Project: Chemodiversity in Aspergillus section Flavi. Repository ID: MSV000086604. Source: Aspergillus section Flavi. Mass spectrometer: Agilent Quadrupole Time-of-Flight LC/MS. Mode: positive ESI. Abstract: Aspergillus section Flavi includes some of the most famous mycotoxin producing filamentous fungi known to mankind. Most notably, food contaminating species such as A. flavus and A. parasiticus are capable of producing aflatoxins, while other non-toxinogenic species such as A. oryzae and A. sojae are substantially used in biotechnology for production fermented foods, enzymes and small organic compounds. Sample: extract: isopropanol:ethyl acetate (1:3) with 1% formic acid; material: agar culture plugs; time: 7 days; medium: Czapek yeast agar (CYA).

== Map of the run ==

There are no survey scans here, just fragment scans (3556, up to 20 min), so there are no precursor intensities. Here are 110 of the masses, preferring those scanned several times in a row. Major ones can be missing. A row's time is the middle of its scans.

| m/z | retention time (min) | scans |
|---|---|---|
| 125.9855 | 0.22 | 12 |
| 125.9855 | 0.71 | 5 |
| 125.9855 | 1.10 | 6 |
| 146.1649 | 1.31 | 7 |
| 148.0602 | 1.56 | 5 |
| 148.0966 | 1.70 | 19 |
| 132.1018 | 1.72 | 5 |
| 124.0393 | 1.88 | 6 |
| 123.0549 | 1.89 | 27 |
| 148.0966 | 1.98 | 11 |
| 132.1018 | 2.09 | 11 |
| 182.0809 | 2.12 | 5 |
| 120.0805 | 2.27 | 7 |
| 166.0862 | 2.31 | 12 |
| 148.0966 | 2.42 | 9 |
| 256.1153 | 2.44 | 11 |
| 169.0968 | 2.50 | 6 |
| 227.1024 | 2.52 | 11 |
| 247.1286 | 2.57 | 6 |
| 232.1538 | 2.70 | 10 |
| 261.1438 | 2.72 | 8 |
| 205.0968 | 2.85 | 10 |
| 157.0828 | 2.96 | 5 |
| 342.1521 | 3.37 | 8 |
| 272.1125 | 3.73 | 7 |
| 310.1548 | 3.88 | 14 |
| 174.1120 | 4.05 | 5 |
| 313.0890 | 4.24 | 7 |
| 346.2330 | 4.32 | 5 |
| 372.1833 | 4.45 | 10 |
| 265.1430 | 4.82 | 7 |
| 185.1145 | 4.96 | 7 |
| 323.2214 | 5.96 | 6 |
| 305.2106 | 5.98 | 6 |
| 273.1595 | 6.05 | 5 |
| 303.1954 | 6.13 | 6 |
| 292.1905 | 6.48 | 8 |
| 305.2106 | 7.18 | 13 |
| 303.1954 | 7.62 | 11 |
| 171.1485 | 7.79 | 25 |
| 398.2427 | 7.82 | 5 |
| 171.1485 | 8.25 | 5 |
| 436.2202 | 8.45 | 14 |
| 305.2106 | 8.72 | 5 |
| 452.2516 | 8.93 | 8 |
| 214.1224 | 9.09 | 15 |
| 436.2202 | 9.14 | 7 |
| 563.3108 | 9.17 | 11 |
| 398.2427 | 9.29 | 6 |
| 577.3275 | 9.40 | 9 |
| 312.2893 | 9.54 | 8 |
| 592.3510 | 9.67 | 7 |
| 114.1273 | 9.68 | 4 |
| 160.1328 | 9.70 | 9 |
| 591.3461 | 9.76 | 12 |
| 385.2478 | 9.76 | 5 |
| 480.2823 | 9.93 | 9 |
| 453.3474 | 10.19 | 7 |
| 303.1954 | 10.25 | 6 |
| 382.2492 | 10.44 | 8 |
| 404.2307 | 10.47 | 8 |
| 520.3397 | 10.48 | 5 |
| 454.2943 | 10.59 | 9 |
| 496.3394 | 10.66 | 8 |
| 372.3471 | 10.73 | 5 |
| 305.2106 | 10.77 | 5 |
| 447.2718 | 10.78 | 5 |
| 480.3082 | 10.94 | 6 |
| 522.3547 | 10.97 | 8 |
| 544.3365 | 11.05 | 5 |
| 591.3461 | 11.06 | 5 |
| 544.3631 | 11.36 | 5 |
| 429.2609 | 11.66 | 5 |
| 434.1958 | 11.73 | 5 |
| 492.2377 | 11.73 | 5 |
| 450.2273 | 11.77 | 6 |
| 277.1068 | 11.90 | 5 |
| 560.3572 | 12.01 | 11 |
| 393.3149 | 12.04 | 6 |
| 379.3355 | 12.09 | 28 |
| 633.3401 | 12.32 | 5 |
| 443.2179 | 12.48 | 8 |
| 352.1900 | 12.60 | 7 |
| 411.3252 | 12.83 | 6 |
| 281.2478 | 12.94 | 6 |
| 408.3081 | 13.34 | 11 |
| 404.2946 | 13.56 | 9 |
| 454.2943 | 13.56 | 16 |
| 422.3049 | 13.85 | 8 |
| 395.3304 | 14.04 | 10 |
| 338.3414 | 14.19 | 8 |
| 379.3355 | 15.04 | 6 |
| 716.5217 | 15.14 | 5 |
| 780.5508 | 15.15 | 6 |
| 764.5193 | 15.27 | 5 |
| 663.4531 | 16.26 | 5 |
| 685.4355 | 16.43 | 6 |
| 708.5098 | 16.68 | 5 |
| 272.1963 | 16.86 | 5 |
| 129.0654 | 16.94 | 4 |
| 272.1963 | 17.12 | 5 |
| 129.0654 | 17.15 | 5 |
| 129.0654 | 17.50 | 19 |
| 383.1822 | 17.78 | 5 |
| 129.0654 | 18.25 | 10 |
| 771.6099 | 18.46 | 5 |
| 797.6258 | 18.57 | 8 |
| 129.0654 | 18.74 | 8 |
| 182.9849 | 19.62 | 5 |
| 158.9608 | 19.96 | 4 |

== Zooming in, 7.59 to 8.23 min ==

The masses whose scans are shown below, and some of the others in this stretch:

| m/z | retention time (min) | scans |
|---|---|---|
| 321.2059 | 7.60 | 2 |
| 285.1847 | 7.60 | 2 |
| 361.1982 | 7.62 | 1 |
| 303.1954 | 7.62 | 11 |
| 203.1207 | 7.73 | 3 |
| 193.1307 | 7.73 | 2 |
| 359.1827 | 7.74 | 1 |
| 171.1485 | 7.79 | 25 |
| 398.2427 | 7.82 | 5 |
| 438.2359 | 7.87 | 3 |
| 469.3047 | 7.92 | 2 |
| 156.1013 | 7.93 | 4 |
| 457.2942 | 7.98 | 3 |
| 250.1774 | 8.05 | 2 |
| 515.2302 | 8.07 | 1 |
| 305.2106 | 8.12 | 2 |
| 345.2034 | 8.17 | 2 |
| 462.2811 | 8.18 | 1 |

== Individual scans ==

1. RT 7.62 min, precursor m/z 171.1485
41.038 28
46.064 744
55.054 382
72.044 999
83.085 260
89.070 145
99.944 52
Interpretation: Likely 3-Cyclohexyl-1,1-dimethylurea, CN(C)C(=O)NC1CCCCC1 (C9H18N2O, [M+H]+).
Peak assignments: 46.064 = C2H8N+; 55.054 = C4H7+; 72.044 = C3H6NO+; 83.085 = C6H11+ (*C1CCCCC1); 89.070 = C3H9N2O+
Chance of each structure for C9H18N2O [M+H]+: 3-Cyclohexyl-1,1-dimethylurea, CN(C)C(=O)NC1CCCCC1, p=74%; not listed, p=26%

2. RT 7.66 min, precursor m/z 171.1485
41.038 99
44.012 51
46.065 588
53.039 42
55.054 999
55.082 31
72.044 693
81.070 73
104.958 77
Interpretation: Likely formula C9H18N2O ([M+H]+, ion C9H19N2O+). Class: Organic carbonic acids and derivatives.
Peak assignments: 41.038 = C3H5+; 46.065 = C2H8N+; 53.039 = C4H5+; 55.054 = C4H7+; 72.044 = C3H6NO+; 81.070 = C6H9+
Chance of each structure for C9H18N2O [M+H]+: 3-Cyclohexyl-1,1-dimethylurea, CN(C)C(=O)NC1CCCCC1, p=28%; not listed, p=72%

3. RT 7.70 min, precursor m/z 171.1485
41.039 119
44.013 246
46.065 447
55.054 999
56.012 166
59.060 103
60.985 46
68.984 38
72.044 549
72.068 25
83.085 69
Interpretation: Likely formula C9H18N2O ([M+H]+, ion C9H19N2O+).
Peak assignments: 41.039 = C3H5+; 44.013 = CH2NO+; 46.065 = C2H8N+; 55.054 = C4H7+; 56.012 = C2H2NO+; 59.060 = C2H7N2+; 72.044 = C3H6NO+; 83.085 = C6H11+
Chance of each structure for C9H18N2O [M+H]+: 3-Cyclohexyl-1,1-dimethylurea, CN(C)C(=O)NC1CCCCC1, p=28%; not listed, p=72%

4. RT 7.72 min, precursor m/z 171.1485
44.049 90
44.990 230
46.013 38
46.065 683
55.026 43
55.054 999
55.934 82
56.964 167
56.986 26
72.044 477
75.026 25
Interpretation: Likely formula C9H18N2O ([M+H]+, ion C9H19N2O+).
Peak assignments: 44.049 = C2H6N+; 46.065 = C2H8N+; 55.054 = C4H7+; 72.044 = C3H6NO+
Chance of each structure for C9H18N2O [M+H]+: 3-Cyclohexyl-1,1-dimethylurea, CN(C)C(=O)NC1CCCCC1, p=28%; not listed, p=72%

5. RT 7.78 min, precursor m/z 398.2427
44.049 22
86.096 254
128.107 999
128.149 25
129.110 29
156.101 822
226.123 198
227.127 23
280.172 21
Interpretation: Likely formula C23H31N3O3 ([M+H]+, ion C23H32N3O3+).
Peak assignments: 86.096 = C5H12N+; 128.107 = C7H14NO+; 156.101 = C8H14NO2+; 226.123 = C15H16NO+

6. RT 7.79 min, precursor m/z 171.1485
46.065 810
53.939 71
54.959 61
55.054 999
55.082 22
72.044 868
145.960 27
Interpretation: Likely formula C9H18N2O ([M+H]+, ion C9H19N2O+).
Peak assignments: 46.065 = C2H8N+; 55.054 = C4H7+; 72.044 = C3H6NO+
Chance of each structure for C9H18N2O [M+H]+: 3-Cyclohexyl-1,1-dimethylurea, CN(C)C(=O)NC1CCCCC1, p=28%; not listed, p=72%

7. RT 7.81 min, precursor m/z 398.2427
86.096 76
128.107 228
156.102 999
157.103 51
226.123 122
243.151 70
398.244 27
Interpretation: Likely formula C23H31N3O3 ([M+H]+, ion C23H32N3O3+).
Peak assignments: 86.096 = C5H12N+; 128.107 = C7H14NO+; 156.102 = C8H14NO2+; 226.123 = C15H16NO+; 398.244 = precursor

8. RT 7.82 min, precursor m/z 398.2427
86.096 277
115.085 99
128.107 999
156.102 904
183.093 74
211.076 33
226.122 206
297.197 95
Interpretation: Likely formula C23H31N3O3 ([M+H]+, ion C23H32N3O3+).
Peak assignments: 86.096 = C5H12N+; 128.107 = C7H14NO+; 156.102 = C8H14NO2+; 226.122 = C15H16NO+

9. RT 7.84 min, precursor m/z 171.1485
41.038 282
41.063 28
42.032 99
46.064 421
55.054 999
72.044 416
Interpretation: Likely formula C9H18N2O ([M+H]+, ion C9H19N2O+).
Peak assignments: 41.038 = C3H5+; 46.064 = C2H8N+; 55.054 = C4H7+; 72.044 = C3H6NO+
Chance of each structure for C9H18N2O [M+H]+: 3-Cyclohexyl-1,1-dimethylurea, CN(C)C(=O)NC1CCCCC1, p=28%; not listed, p=72%

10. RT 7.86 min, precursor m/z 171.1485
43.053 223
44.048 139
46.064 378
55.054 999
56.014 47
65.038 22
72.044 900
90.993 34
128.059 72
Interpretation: Likely formula C9H18N2O ([M+H]+, ion C9H19N2O+).
Peak assignments: 46.064 = C2H8N+; 55.054 = C4H7+; 56.014 = C2H2NO+; 72.044 = C3H6NO+
Chance of each structure for C9H18N2O [M+H]+: 3-Cyclohexyl-1,1-dimethylurea, CN(C)C(=O)NC1CCCCC1, p=28%; not listed, p=72%

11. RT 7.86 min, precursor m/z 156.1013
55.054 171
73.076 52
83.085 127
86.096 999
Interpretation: Likely formula C8H13NO2 ([M+H]+, ion C8H14NO2+).
Peak assignments: 55.054 = C4H7+; 83.085 = C6H11+; 86.096 = C5H12N+
Chance of each structure for C8H15NO3 [M+H-H2O]+: N-acetyl-l-leucine, CC(=O)NC(CC(C)C)C(=O)O, p=10%; not listed, p=90%

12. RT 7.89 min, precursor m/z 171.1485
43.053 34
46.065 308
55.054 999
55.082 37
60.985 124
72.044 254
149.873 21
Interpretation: Likely formula C9H18N2O ([M+H]+, ion C9H19N2O+).
Peak assignments: 46.065 = C2H8N+; 55.054 = C4H7+; 72.044 = C3H6NO+
Chance of each structure for C9H18N2O [M+H]+: 3-Cyclohexyl-1,1-dimethylurea, CN(C)C(=O)NC1CCCCC1, p=28%; not listed, p=72%

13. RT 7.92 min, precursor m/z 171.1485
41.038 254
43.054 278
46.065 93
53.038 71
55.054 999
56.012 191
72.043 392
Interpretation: Likely formula C9H18N2O ([M+H]+, ion C9H19N2O+).
Peak assignments: 41.038 = C3H5+; 43.054 = C3H7+; 46.065 = C2H8N+; 53.038 = C4H5+; 55.054 = C4H7+; 72.043 = C3H6NO+
Chance of each structure for C9H18N2O [M+H]+: 3-Cyclohexyl-1,1-dimethylurea, CN(C)C(=O)NC1CCCCC1, p=27%; not listed, p=73%

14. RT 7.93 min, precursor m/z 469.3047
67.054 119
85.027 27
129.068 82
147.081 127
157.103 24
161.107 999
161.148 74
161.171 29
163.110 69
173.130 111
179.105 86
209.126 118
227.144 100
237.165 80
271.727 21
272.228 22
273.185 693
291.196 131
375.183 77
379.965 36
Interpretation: Ion formula probably C28H41N2O4+.
Peak assignments: 67.054 = C5H7+; 147.081 = C10H11O+; 161.107 = C10H13N2+; 273.185 = C18H25O2+; 291.196 = C18H27O3+

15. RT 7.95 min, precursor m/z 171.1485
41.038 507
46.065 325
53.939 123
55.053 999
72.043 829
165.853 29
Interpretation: Likely formula C9H18N2O ([M+H]+, ion C9H19N2O+).
Peak assignments: 41.038 = C3H5+; 46.065 = C2H8N+; 55.053 = C4H7+
Chance of each structure for C9H18N2O [M+H]+: 3-Cyclohexyl-1,1-dimethylurea, CN(C)C(=O)NC1CCCCC1, p=28%; not listed, p=72%

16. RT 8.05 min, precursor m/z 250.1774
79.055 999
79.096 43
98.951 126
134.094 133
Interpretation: Composition C13H25NNaO2+; not identified further. This ion alone may not settle the call.
Peak assignments: 79.055 = C6H7+; 134.094 = C7H13NNa+

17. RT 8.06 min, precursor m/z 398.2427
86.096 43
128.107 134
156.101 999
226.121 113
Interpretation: Likely formula C23H31N3O3 ([M+H]+, ion C23H32N3O3+).
Peak assignments: 86.096 = C5H12N+; 128.107 = C7H14NO+; 156.101 = C8H14NO2+; 226.121 = C15H16NO+

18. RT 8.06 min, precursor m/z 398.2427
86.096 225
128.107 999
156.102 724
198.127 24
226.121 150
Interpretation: Likely formula C23H31N3O3 ([M+H]+, ion C23H32N3O3+).
Peak assignments: 86.096 = C5H12N+; 128.107 = C7H14NO+; 156.102 = C8H14NO2+

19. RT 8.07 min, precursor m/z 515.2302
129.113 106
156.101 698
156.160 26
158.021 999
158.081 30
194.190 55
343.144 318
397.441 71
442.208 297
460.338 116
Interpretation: Ion formula probably C24H36N4NaO5S+. This ion alone may not settle the call.
Peak assignments: 129.113 = C5H13N4+; 156.101 = C8H14NO2+; 158.021 = C7H5NNaO2+; 194.190 = C13H24N+; 343.144 = C17H24N2NaO2S+

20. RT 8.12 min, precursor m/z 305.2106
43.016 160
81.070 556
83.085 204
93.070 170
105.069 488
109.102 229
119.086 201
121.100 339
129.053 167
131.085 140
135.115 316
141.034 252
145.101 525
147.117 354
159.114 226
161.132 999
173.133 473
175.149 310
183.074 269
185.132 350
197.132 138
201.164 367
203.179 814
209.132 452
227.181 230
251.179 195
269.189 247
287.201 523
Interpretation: Composition C19H29O3+; not identified further.
Peak assignments: 81.070 = C6H9+; 83.085 = C6H11+; 93.070 = C7H9+; 105.069 = C8H9+; 109.102 = C8H13+; 121.100 = C9H13+; 129.053 = C6H9O3+; 131.085 = C10H11+; 145.101 = C11H13+; 147.117 = C11H15+; 161.132 = C12H17+; 173.133 = C13H17+; 185.132 = C14H17+; 201.164 = C15H21+; 203.179 = C15H23+; 209.132 = C16H17+; 251.179 = C19H23+; 269.189 = C19H25O+; 287.201 = C19H27O2+

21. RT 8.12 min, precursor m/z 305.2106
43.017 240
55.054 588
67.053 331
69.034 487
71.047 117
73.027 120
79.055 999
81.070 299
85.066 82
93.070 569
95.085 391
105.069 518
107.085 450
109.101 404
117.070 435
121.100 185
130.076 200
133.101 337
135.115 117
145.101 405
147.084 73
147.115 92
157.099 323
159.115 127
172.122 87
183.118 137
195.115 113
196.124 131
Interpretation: Likely formula C19H28O3 ([M+H]+, ion C19H29O3+).
Peak assignments: 43.017 = C2H3O+; 55.054 = C4H7+; 67.053 = C5H7+; 69.034 = C4H5O+; 79.055 = C6H7+; 81.070 = C6H9+; 93.070 = C7H9+; 95.085 = C7H11+; 105.069 = C8H9+; 107.085 = C8H11+; 109.101 = C8H13+; 117.070 = C9H9+; 121.100 = C9H13+; 130.076 = C10H10+•; 133.101 = C10H13+; 145.101 = C11H13+
Chance of each structure for C19H28O3 [M+H]+: 11-Ketoandrosterone, CC12CC(=O)C3C(CCC4CC(O)CCC43C)C1CCC2=O, p=16%; CC1CCC2(C)CC(=O)CCC2C1(C)CCC1=CC(=O)OC1, p=3%; not listed, p=81%

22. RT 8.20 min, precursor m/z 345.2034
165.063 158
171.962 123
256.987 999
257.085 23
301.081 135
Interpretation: Ion formula probably C19H30NaO4+. This ion alone may not settle the call. Some main peaks are unassigned, so the spectrum may be mixed.

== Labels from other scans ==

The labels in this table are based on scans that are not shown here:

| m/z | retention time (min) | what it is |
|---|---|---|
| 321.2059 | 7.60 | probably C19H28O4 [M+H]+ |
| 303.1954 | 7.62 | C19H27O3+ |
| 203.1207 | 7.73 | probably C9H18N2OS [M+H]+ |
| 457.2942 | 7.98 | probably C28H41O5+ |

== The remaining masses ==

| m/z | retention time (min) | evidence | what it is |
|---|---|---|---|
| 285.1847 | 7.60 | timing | probably [M+H-2H2O]+ of the molecule that gives 321.2059 (C19H28O4) |
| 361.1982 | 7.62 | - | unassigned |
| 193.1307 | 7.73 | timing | probably [M+Na]+ of the molecule that gives 171.1485 (likely 3-Cyclohexyl-1,1-dimethylurea) |
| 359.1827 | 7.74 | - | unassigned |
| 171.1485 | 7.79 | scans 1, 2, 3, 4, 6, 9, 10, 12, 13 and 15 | likely 3-Cyclohexyl-1,1-dimethylurea, C9H18N2O [M+H]+ |
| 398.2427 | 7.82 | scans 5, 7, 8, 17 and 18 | probably C23H31N3O3 [M+H]+ |
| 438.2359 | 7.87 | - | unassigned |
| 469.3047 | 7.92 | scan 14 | tentatively C28H41N2O4+ |
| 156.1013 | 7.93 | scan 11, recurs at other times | probably C8H13NO2 [M+H]+ (perhaps background, or a peak's tail) |
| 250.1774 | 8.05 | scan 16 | probably C13H25NNaO2+ |
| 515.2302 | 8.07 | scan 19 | tentatively C24H36N4NaO5S+ |
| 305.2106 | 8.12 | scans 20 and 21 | probably C19H28O3 [M+H]+ |
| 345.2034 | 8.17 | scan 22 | tentatively C19H30NaO4+ (the spectrum may be mixed) |
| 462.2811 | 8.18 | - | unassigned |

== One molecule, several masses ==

- At 7.60 min, 2 masses probably come from one molecule, C19H28O4: 321.2059 [M+H]+ and 285.1847 [M+H-2H2O]+.
- At 7.79 min, 2 masses probably come from one molecule, likely 3-Cyclohexyl-1,1-dimethylurea (C9H18N2O): 171.1485 [M+H]+ and 193.1307 [M+Na]+.